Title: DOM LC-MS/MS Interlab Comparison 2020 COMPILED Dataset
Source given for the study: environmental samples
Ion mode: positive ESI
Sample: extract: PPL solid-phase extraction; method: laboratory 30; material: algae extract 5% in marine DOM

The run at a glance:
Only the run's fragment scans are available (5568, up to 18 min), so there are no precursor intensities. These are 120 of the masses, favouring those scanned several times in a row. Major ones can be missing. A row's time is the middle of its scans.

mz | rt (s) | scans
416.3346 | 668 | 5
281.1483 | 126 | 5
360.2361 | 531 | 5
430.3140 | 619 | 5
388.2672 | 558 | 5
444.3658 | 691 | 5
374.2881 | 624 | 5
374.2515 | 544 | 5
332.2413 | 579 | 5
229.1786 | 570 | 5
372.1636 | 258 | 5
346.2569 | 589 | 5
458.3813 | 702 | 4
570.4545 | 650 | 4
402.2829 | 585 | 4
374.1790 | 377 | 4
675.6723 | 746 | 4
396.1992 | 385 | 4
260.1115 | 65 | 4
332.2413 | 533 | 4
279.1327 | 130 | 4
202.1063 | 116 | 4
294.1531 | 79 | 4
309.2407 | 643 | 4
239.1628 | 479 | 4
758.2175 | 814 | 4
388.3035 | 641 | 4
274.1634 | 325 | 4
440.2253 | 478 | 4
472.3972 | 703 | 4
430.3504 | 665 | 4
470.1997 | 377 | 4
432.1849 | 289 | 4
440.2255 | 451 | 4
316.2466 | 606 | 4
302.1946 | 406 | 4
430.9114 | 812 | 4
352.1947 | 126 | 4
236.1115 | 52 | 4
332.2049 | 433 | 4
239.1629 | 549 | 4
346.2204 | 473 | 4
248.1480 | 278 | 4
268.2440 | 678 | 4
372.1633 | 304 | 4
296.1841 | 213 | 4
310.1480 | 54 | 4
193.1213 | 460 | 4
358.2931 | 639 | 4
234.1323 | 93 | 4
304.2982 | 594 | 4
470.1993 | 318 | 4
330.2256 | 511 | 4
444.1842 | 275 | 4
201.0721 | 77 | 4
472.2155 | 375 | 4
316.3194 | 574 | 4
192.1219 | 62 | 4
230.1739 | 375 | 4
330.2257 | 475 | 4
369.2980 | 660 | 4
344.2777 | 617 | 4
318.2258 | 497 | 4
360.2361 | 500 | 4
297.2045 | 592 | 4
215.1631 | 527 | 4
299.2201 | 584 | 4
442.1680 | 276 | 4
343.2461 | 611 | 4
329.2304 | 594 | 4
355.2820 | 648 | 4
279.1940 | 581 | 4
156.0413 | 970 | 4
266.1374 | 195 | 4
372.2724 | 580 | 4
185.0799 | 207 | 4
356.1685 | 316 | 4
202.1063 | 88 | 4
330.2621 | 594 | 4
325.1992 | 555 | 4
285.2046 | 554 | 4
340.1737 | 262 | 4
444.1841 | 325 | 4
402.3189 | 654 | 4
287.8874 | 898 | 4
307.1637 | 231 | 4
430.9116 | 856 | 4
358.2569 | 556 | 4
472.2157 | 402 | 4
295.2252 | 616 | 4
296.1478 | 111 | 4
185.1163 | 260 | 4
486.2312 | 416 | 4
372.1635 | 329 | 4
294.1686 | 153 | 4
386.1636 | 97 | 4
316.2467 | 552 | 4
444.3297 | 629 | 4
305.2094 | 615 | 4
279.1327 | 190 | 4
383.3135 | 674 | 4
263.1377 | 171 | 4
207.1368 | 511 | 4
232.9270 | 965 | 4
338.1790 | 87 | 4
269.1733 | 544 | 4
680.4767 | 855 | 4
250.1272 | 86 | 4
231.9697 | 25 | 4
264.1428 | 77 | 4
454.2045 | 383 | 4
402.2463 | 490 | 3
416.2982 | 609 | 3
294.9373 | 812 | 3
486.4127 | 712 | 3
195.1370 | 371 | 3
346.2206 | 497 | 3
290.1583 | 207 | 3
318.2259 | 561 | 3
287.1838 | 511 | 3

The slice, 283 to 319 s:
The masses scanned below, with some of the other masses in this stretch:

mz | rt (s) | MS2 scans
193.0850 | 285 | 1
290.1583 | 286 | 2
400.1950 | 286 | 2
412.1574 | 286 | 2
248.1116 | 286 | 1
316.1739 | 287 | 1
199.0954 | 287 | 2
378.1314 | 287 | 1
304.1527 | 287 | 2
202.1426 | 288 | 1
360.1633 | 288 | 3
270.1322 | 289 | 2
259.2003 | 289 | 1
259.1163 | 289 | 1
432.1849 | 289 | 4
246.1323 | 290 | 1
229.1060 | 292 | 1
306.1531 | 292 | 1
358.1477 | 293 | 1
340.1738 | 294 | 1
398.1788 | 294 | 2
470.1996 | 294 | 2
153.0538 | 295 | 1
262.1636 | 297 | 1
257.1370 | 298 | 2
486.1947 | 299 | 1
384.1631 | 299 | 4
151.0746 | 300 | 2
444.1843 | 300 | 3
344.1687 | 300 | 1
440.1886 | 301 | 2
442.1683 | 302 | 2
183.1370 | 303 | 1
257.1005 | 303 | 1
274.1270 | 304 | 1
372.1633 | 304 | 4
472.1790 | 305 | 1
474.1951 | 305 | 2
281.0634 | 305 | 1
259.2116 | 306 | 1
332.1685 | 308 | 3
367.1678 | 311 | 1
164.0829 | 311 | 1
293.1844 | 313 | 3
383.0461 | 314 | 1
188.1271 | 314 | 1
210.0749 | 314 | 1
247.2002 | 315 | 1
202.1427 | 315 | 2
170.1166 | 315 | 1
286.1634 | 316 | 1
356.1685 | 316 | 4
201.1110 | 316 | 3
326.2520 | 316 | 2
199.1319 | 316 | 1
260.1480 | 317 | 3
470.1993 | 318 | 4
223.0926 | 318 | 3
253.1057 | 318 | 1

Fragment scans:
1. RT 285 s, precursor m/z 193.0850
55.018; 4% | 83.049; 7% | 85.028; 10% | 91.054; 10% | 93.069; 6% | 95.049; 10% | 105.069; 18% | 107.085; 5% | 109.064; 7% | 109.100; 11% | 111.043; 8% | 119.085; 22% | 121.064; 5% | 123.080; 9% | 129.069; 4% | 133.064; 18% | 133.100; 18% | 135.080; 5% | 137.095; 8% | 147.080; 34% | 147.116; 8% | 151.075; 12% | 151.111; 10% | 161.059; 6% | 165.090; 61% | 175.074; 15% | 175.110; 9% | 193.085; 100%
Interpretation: Ion formula C11H13O3+; adduct and structure open. A better scan would help confirm this. (p = 0.98).
Fragment ions: 55.018 C3H3O+ | 83.049 C5H7O+ | 85.028 C4H5O2+ | 91.054 C7H7+ | 93.069 C7H9+ | 95.049 C6H7O+ | 105.069 C8H9+ | 107.085 C8H11+ | 109.064 C7H9O+ | 109.100 C8H13+ | 111.043 C6H7O2+ | 119.085 C9H11+ | 121.064 C8H9O+ | 123.080 C8H11O+ | 129.069 C10H9+ | 133.064 C9H9O+ | 135.080 C9H11O+ | 137.095 C9H13O+ | 147.080 C10H11O+ | 151.075 C9H11O2+ | 161.059 C10H9O2+ | 165.090 C10H13O2+ | 175.074 C11H11O2+ | 193.085 C11H13O3+ precursor

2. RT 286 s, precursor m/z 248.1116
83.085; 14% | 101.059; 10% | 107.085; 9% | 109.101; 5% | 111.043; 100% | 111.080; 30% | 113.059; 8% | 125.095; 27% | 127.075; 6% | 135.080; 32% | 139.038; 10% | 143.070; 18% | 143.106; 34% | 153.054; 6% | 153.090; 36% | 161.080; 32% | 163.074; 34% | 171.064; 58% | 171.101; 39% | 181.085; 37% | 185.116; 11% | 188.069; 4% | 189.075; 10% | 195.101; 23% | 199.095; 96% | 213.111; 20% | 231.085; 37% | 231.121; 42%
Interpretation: Ion C10H18NO6+, likely [M+NH4]+ of C10H14O6; structure open. (p = 0.91).
Fragment ions: 83.085 C6H11+ | 101.059 C5H9O2+ | 107.085 C8H11+ | 109.101 C8H13+ | 111.043 C6H7O2+ | 111.080 C7H11O+ | 113.059 C6H9O2+ | 125.095 C8H13O+ | 127.075 C7H11O2+ | 135.080 C9H11O+ | 139.038 C7H7O3+ | 143.070 C7H11O3+ | 143.106 C8H15O2+ | 153.054 C8H9O3+ | 153.090 C9H13O2+ | 161.080 C7H13O4+ | 171.064 C8H11O4+ | 171.101 C9H15O3+ | 189.075 C8H13O5+ | 231.085 C10H15O6+

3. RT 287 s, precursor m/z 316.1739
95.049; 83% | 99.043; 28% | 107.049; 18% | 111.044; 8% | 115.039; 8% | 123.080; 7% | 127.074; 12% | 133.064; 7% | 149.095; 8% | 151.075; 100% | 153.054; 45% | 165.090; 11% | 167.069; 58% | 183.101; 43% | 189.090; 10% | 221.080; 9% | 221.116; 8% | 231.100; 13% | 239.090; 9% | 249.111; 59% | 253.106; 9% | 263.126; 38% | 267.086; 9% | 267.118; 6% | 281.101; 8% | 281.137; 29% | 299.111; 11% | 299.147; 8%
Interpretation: Ion formula C15H26NO6+; adduct and structure open. (p = 1.00).
Fragment ions: 95.049 C6H7O+ | 99.043 C5H7O2+ | 107.049 C7H7O+ | 111.044 C6H7O2+ | 115.039 C5H7O3+ | 123.080 C8H11O+ | 127.074 C7H11O2+ | 133.064 C9H9O+ | 149.095 C10H13O+ | 151.075 C9H11O2+ | 153.054 C8H9O3+ | 165.090 C10H13O2+ | 167.069 C9H11O3+ | 183.101 C10H15O3+ | 189.090 C12H13O2+ | 221.080 C12H13O4+ | 221.116 C13H17O3+ | 231.100 C14H15O3+ | 239.090 C12H15O5+ | 249.111 C14H17O4+ | 253.106 C13H17O5+ | 263.126 C15H19O4+ | 281.137 C15H21O5+ | 299.147 C15H23O6+

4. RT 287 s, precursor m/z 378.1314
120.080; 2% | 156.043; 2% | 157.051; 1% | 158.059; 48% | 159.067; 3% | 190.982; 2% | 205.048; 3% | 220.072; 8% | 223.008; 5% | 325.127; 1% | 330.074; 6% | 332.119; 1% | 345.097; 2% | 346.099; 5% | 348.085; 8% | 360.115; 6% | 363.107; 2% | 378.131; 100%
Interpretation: Ion C22H20NO5+, likely [M+H]+ of C22H19NO5; structure open. (p = 0.79).
Fragment ions: 120.080 C8H10N+ | 158.059 C10H8NO+ | 205.048 C11H9O4+ | 220.072 C12H12O4+• | 330.074 C20H12NO4+ | 348.085 C20H14NO5+ | 378.131 C22H20NO5+ precursor

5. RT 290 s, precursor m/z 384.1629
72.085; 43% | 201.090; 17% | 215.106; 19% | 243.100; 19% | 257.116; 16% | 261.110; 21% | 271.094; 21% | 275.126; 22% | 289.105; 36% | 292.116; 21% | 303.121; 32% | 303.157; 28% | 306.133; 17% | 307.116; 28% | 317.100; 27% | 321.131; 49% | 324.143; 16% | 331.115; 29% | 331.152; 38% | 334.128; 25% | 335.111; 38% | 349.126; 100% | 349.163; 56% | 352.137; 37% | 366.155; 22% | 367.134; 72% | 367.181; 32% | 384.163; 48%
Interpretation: Ion formula C18H26NO8+; adduct and structure open. (p = 1.00).
Fragment ions: 201.090 C13H13O2+ | 215.106 C14H15O2+ | 243.100 C15H15O3+ | 257.116 C16H17O3+ | 261.110 C15H17O4+ | 271.094 C16H15O4+ | 275.126 C16H19O4+ | 289.105 C16H17O5+ | 292.116 C15H18NO5+ | 303.121 C17H19O5+ | 307.116 C16H19O6+ | 317.100 C17H17O6+ | 321.131 C17H21O6+ | 324.143 C16H22NO6+ | 331.115 C18H19O6+ | 335.111 C17H19O7+ | 349.126 C18H21O7+ | 352.137 C17H22NO7+ | 384.163 C18H26NO8+ precursor

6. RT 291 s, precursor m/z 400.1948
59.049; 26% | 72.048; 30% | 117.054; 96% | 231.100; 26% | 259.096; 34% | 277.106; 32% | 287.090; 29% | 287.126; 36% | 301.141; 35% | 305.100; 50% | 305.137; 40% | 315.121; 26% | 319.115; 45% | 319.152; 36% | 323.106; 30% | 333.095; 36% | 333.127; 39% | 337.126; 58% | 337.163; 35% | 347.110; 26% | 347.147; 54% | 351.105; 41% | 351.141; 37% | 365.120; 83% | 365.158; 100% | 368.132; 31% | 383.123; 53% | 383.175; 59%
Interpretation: Ion formula C19H30NO8+; adduct and structure open. (p = 0.98).
Fragment ions: 59.049 C3H7O+ | 117.054 C5H9O3+ | 287.090 C16H15O5+ | 287.126 C17H19O4+ | 301.141 C18H21O4+ | 305.100 C16H17O6+ | 305.137 C17H21O5+ | 315.121 C18H19O5+ | 319.115 C17H19O6+ | 319.152 C18H23O5+ | 337.126 C17H21O7+ | 337.163 C18H25O6+ | 347.147 C19H23O6+ | 351.141 C18H23O7+ | 365.158 C19H25O7+

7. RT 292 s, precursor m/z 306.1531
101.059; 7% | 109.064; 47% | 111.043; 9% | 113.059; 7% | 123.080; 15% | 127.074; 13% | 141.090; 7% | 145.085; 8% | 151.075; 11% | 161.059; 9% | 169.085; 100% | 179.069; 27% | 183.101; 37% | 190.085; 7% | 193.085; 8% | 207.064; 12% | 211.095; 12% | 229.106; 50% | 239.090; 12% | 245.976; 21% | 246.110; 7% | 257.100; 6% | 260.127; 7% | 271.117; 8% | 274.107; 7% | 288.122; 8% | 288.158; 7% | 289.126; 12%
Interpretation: Ion C13H24NO7+, likely [M+NH4]+ of C13H20O7; structure open. (p = 0.99).
Fragment ions: 101.059 C5H9O2+ | 109.064 C7H9O+ | 111.043 C6H7O2+ | 113.059 C6H9O2+ | 123.080 C8H11O+ | 127.074 C7H11O2+ | 141.090 C8H13O2+ | 145.085 C7H13O3+ | 151.075 C9H11O2+ | 161.059 C10H9O2+ | 169.085 C9H13O3+ | 179.069 C10H11O3+ | 183.101 C10H15O3+ | 190.085 C11H12NO2+ | 193.085 C11H13O3+ | 207.064 C11H11O4+ | 211.095 C11H15O4+ | 229.106 C11H17O5+ | 239.090 C12H15O5+ | 257.100 C12H17O6+ | 271.117 C13H19O6+ | 289.126 C13H21O7+

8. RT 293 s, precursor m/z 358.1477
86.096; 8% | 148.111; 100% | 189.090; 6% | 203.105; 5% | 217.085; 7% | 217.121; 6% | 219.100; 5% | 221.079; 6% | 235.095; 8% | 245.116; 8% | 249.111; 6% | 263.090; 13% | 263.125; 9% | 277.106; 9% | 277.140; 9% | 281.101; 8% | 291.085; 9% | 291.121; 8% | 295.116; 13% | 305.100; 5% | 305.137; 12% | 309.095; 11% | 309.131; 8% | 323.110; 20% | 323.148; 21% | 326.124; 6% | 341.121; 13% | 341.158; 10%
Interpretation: Ion formula C16H24NO8+; adduct and structure open. (p = 1.00).
Fragment ions: 189.090 C12H13O2+ | 203.105 C13H15O2+ | 217.085 C13H13O3+ | 217.121 C14H17O2+ | 219.100 C13H15O3+ | 221.079 C12H13O4+ | 235.095 C13H15O4+ | 245.116 C15H17O3+ | 249.111 C14H17O4+ | 263.090 C14H15O5+ | 263.125 C15H19O4+ | 277.106 C15H17O5+ | 281.101 C14H17O6+ | 291.085 C15H15O6+ | 295.116 C15H19O6+ | 305.100 C16H17O6+ | 309.095 C15H17O7+ | 323.110 C16H19O7+ | 341.121 C16H21O8+

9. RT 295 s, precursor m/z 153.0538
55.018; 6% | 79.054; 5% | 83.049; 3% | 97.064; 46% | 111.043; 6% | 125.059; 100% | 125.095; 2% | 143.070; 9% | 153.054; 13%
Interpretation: Ion formula C8H9O3+; adduct and structure open. (p = 1.00).
Fragment ions: 55.018 C3H3O+ | 79.054 C6H7+ | 97.064 C6H9O+ | 111.043 C6H7O2+ | 125.059 C7H9O2+ | 153.054 C8H9O3+ precursor

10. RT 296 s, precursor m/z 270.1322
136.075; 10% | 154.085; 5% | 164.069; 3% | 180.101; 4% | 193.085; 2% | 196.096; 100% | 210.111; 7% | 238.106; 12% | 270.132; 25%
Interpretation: Ion formula C13H20NO5+; adduct and structure open. (p = 1.00).
Fragment ions: 136.075 C8H10NO+ | 154.085 C8H12NO2+ | 180.101 C10H14NO2+ | 196.096 C10H14NO3+ | 210.111 C11H16NO3+ | 238.106 C12H16NO4+ | 270.132 C13H20NO5+ precursor

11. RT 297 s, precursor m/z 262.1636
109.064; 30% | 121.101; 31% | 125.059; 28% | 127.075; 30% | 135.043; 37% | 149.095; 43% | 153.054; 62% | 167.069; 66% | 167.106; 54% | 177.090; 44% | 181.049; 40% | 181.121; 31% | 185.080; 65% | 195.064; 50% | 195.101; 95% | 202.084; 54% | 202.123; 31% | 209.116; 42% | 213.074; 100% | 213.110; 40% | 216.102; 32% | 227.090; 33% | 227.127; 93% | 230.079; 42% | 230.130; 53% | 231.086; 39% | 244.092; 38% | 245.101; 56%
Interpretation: Ion formula C12H24NO5+; adduct and structure open. (p = 0.98).
Fragment ions: 109.064 C7H9O+ | 121.101 C9H13+ | 125.059 C7H9O2+ | 127.075 C7H11O2+ | 135.043 C8H7O2+ | 149.095 C10H13O+ | 167.069 C9H11O3+ | 167.106 C10H15O2+ | 177.090 C11H13O2+ | 181.121 C11H17O2+ | 185.080 C9H13O4+ | 195.101 C11H15O3+ | 209.116 C12H17O3+ | 227.127 C12H19O4+

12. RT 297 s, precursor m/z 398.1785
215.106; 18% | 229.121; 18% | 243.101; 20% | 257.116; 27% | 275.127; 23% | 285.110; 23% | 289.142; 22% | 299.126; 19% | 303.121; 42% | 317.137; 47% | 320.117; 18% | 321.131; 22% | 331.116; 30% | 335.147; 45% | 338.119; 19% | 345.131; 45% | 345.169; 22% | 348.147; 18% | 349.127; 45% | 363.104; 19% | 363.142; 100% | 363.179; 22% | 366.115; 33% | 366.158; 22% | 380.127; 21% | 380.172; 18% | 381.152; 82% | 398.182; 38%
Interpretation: Ion C19H28NO8+, likely [M+NH4]+ of C19H24O8; structure open. (p = 0.97).
Fragment ions: 215.106 C14H15O2+ | 229.121 C15H17O2+ | 257.116 C16H17O3+ | 275.127 C16H19O4+ | 285.110 C17H17O4+ | 289.142 C17H21O4+ | 299.126 C18H19O4+ | 303.121 C17H19O5+ | 317.137 C18H21O5+ | 321.131 C17H21O6+ | 331.116 C18H19O6+ | 335.147 C18H23O6+ | 345.131 C19H21O6+ | 349.127 C18H21O7+ | 363.142 C19H23O7+ | 381.152 C19H25O8+ | 398.182 C19H28NO8+ precursor

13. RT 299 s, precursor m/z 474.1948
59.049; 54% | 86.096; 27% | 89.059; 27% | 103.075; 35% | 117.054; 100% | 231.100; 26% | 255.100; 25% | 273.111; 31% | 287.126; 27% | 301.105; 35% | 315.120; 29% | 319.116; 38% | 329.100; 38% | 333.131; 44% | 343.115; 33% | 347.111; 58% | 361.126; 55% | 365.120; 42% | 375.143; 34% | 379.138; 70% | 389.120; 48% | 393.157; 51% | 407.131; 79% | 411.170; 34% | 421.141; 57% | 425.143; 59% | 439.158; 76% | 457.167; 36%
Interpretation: Ion formula C21H32NO11+; adduct and structure open. (p = 0.95).
Fragment ions: 59.049 C3H7O+ | 89.059 C4H9O2+ | 103.075 C5H11O2+ | 117.054 C5H9O3+ | 231.100 C14H15O3+ | 255.100 C16H15O3+ | 315.120 C18H19O5+ | 329.100 C18H17O6+ | 333.131 C18H21O6+ | 343.115 C19H19O6+ | 347.111 C18H19O7+ | 361.126 C19H21O7+ | 365.120 C18H21O8+ | 389.120 C20H21O8+ | 407.131 C20H23O9+ | 439.158 C21H27O10+ | 457.167 C21H29O11+

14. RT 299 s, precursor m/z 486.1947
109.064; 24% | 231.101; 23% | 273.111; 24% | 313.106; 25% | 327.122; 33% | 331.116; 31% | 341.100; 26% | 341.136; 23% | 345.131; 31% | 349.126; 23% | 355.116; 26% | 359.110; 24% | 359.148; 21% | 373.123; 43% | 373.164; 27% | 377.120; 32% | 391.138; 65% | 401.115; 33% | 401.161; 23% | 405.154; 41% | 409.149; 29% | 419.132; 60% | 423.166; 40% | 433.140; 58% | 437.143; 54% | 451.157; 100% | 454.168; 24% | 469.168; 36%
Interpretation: Ion formula C22H32NO11+; adduct and structure open. (p = 1.00).
Fragment ions: 109.064 C7H9O+ | 231.101 C14H15O3+ | 273.111 C16H17O4+ | 327.122 C19H19O5+ | 341.100 C19H17O6+ | 341.136 C20H21O5+ | 345.131 C19H21O6+ | 349.126 C18H21O7+ | 355.116 C20H19O6+ | 359.110 C19H19O7+ | 391.138 C20H23O8+ | 419.132 C21H23O9+ | 437.143 C21H25O10+ | 451.157 C22H27O10+ | 454.168 C21H28NO10+ | 469.168 C22H29O11+

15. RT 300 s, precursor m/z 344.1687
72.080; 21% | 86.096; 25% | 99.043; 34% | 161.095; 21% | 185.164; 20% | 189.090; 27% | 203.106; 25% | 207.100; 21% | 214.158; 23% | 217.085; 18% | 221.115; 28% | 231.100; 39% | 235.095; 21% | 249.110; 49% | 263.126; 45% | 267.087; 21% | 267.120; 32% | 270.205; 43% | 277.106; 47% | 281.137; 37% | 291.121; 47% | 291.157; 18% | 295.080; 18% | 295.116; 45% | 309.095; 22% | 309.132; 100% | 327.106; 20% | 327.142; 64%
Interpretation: Ion formula C16H26NO7+; adduct and structure open. (p = 1.00).
Fragment ions: 99.043 C5H7O2+ | 161.095 C11H13O+ | 189.090 C12H13O2+ | 203.106 C13H15O2+ | 207.100 C12H15O3+ | 214.158 C15H20N+ | 217.085 C13H13O3+ | 221.115 C13H17O3+ | 231.100 C14H15O3+ | 235.095 C13H15O4+ | 249.110 C14H17O4+ | 263.126 C15H19O4+ | 277.106 C15H17O5+ | 281.137 C15H21O5+ | 291.121 C16H19O5+ | 295.116 C15H19O6+ | 309.132 C16H21O6+ | 327.142 C16H23O7+

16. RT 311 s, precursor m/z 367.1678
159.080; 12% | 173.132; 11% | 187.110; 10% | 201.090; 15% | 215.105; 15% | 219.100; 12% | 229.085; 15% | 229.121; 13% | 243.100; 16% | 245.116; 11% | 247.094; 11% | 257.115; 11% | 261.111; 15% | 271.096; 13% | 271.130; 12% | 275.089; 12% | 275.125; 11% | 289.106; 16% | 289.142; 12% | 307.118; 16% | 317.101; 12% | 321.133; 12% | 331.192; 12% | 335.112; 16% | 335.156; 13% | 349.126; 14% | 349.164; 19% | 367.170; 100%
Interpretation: Reads as calcium adduct ion (CaC14H33NO5S+). (p = 0.57)

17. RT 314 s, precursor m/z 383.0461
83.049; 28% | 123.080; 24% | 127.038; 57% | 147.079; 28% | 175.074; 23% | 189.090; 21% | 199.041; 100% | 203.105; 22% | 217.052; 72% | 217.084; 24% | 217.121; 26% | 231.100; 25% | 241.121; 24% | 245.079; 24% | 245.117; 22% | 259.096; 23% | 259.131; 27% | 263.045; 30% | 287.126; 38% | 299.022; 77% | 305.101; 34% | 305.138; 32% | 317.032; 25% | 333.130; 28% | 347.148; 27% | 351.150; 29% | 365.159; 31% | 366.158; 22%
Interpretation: Reads as calcium adduct ion (CaC15H19O7S+). (p = 0.59)

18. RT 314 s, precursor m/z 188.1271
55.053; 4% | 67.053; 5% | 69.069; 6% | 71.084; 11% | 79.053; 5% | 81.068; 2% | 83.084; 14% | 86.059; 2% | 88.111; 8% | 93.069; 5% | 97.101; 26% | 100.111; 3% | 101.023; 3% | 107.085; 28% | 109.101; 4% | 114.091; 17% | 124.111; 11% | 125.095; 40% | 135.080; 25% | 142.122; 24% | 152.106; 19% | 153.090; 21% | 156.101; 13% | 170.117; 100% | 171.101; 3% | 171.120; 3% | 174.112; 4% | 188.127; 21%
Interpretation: Tentatively 9-amino-9-oxononanoic acid, NC(=O)CCCCCCCC(=O)O (C9H17NO3, [M+H]+). (p = 0.52).
Fragment ions: 67.053 C5H7+ | 69.069 C5H9+ | 71.084 C5H11+ | 79.053 C6H7+ | 93.069 C7H9+ | 97.101 C7H13+ | 107.085 C8H11+ | 114.091 C6H12NO+ | 124.111 C8H14N+ | 125.095 C8H13O+ | 135.080 C9H11O+ | 142.122 C8H16NO+ | 152.106 C9H14NO+ | 153.090 C9H13O2+ | 156.101 C8H14NO2+ | 170.117 C9H16NO2+ | 174.112 C8H16NO3+ | 188.127 C9H18NO3+ precursor
Candidates for C9H17NO3 [M+H]+, with the chance of each: 52% 9-amino-9-oxononanoic acid, NC(=O)CCCCCCCC(=O)O | 7% 8-amino-7-oxononanoic acid, CC(N)C(=O)CCCCCC(=O)O | 5% 8-amino-2-methyl-8-oxooctanoic acid, CC(CCCCCC(N)=O)C(=O)O | 36% none of these

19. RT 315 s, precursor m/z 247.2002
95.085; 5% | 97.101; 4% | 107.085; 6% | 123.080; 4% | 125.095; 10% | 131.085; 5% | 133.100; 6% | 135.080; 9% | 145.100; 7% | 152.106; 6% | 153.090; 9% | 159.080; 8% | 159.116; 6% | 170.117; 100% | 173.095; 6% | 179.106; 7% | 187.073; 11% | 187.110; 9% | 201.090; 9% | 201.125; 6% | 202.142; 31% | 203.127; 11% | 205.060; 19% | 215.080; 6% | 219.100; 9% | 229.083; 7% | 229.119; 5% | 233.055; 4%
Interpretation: Tentative composition C12H27N2O3+. (p = 0.67).
Fragment ions: 95.085 C7H11+ | 97.101 C7H13+ | 107.085 C8H11+ | 123.080 C8H11O+ | 125.095 C8H13O+ | 131.085 C10H11+ | 133.100 C10H13+ | 135.080 C9H11O+ | 152.106 C9H14NO+ | 170.117 C9H16NO2+ | 202.142 C10H20NO3+

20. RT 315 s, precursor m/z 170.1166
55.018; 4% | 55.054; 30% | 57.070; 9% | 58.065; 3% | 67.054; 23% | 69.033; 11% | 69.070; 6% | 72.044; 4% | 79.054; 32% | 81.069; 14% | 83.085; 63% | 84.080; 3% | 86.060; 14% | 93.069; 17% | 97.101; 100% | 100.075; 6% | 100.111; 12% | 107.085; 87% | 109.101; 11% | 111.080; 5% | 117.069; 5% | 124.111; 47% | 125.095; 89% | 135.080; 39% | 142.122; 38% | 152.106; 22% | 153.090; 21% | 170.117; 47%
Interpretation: Comes out with scan 18, and the two masses fit one molecule, C9H17NO3, as [M+H]+ there and [M+H-H2O]+ here. So this ion is probably C9H16NO2+.
Fragment ions: 55.054 C4H7+ | 57.070 C4H9+ | 67.054 C5H7+ | 69.033 C4H5O+ | 69.070 C5H9+ | 79.054 C6H7+ | 81.069 C6H9+ | 83.085 C6H11+ | 86.060 C4H8NO+ | 93.069 C7H9+ | 97.101 C7H13+ | 100.075 C5H10NO+ | 100.111 C6H14N+ | 107.085 C8H11+ | 109.101 C8H13+ | 111.080 C7H11O+ | 117.069 C9H9+ | 124.111 C8H14N+ | 125.095 C8H13O+ | 135.080 C9H11O+ | 142.122 C8H16NO+ | 152.106 C9H14NO+ | 153.090 C9H13O2+ | 170.117 C9H16NO2+ precursor

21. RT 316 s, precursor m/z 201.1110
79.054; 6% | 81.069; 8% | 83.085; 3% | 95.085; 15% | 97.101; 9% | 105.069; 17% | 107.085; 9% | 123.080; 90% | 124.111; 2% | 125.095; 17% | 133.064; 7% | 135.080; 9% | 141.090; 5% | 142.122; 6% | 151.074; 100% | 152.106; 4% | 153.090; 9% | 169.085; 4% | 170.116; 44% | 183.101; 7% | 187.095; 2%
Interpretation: Ion C10H17O4+, likely [M+H]+ of C10H16O4; structure open. (p = 0.96).
Fragment ions: 79.054 C6H7+ | 81.069 C6H9+ | 95.085 C7H11+ | 97.101 C7H13+ | 105.069 C8H9+ | 107.085 C8H11+ | 123.080 C8H11O+ | 125.095 C8H13O+ | 133.064 C9H9O+ | 135.080 C9H11O+ | 141.090 C8H13O2+ | 151.074 C9H11O2+ | 153.090 C9H13O2+ | 183.101 C10H15O3+

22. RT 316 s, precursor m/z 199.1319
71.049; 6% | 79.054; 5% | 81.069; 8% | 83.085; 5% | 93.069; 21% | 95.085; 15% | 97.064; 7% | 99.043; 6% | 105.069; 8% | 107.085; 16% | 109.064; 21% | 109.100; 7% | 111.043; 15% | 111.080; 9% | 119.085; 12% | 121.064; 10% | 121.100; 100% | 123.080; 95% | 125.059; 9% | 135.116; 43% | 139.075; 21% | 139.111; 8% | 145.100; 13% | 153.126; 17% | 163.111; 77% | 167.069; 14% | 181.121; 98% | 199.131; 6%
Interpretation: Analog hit: Dihydroactinidiolide | CC1(C)CCCC2(C)OC(=O)C=C12 | [M+H]+ | delta +18.0106 | +H2O. (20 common, 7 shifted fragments) That gives C11H19O3+. The link is tentative.
Fragment ions: 71.049 C4H7O+ | 79.054 C6H7+ | 81.069 C6H9+ | 93.069 C7H9+ | 95.085 C7H11+ | 97.064 C6H9O+ | 105.069 C8H9+ | 107.085 C8H11+ | 109.064 C7H9O+ | 109.100 C8H13+ | 111.043 C6H7O2+ | 111.080 C7H11O+ | 119.085 C9H11+ | 121.064 C8H9O+ | 121.100 C9H13+ | 123.080 C8H11O+ | 125.059 C7H9O2+ | 135.116 C10H15+ | 139.075 C8H11O2+ | 139.111 C9H15O+ | 145.100 C11H13+ | 153.126 C10H17O+ | 163.111 C11H15O+ | 181.121 C11H17O2+ | 199.131 C11H19O3+ precursor

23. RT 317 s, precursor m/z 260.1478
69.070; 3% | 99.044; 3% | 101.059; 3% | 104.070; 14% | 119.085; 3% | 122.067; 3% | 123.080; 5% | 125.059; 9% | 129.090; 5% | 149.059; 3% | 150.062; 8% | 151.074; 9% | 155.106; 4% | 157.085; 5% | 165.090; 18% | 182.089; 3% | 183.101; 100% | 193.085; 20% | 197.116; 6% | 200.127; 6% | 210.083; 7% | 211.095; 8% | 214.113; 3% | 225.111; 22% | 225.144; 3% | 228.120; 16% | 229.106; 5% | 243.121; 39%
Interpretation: Ion formula C12H22NO5+; adduct and structure open. (p = 1.00).
Fragment ions: 123.080 C8H11O+ | 125.059 C7H9O2+ | 129.090 C7H13O2+ | 151.074 C9H11O2+ | 157.085 C8H13O3+ | 165.090 C10H13O2+ | 183.101 C10H15O3+ | 193.085 C11H13O3+ | 197.116 C11H17O3+ | 200.127 C10H18NO3+ | 211.095 C11H15O4+ | 225.111 C12H17O4+ | 229.106 C11H17O5+ | 243.121 C12H19O5+

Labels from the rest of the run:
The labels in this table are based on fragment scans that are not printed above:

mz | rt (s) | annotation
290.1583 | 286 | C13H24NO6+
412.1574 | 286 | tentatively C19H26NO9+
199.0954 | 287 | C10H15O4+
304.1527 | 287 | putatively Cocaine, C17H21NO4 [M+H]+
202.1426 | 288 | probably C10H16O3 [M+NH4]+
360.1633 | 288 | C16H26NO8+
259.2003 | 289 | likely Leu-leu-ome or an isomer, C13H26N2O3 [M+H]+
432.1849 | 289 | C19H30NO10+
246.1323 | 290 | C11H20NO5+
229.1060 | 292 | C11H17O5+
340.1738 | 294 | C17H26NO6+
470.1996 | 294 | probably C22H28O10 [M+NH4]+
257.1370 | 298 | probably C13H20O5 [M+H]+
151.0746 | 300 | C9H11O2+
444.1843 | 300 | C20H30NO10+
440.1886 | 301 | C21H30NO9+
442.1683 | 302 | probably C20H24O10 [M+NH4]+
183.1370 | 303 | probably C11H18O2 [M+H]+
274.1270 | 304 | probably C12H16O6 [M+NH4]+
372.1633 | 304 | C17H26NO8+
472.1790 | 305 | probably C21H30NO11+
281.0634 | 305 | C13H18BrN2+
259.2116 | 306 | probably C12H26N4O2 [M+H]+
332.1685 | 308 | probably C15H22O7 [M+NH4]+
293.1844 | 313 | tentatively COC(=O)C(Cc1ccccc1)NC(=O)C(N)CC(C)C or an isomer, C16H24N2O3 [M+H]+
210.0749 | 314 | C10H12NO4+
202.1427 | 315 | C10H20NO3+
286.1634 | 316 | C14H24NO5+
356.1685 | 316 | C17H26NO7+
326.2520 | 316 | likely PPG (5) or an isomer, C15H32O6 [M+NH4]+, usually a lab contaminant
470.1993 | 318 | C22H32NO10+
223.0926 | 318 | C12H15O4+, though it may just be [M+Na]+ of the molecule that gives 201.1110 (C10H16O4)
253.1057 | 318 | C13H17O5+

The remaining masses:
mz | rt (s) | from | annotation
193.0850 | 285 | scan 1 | probably C11H13O3+
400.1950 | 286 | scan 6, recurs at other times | C19H30NO8+ (perhaps background, or a peak's tail)
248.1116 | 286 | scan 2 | probably C10H14O6 [M+NH4]+
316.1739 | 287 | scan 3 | C15H26NO6+
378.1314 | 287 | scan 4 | probably C22H19NO5 [M+H]+
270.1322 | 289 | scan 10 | C13H20NO5+
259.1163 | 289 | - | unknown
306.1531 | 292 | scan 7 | probably C13H20O7 [M+NH4]+
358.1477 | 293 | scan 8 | C16H24NO8+
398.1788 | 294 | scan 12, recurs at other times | probably C19H24O8 [M+NH4]+ (perhaps background, or a peak's tail)
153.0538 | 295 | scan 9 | C8H9O3+
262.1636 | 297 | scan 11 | C12H24NO5+
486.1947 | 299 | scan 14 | C22H32NO11+
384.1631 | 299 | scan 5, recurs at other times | C18H26NO8+ (perhaps background, or a peak's tail)
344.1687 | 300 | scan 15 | C16H26NO7+
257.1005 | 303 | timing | probably [M+H]+ of the molecule that gives 274.1270 (C12H16O6)
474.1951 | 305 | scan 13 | C21H32NO11+
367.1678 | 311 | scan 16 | probably a calcium adduct ion
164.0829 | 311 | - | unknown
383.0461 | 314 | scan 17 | probably a calcium adduct ion
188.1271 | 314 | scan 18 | tentatively 9-amino-9-oxononanoic acid, C9H17NO3 [M+H]+
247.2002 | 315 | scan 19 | tentatively C12H27N2O3+
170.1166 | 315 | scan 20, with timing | probably [M+H-H2O]+ of the molecule that gives 188.1271 (tentatively 9-amino-9-oxononanoic acid)
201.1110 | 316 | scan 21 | probably C10H16O4 [M+H]+
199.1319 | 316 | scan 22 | C11H19O3+
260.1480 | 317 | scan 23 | C12H22NO5+

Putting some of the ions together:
- At 304 s, 2 masses probably come from one molecule, C12H16O6: 274.1270 [M+NH4]+ and 257.1005 [M+H]+.
- At 314 s, 2 masses probably come from one molecule, tentatively 9-amino-9-oxononanoic acid (C9H17NO3): 188.1271 [M+H]+ and 170.1166 [M+H-H2O]+.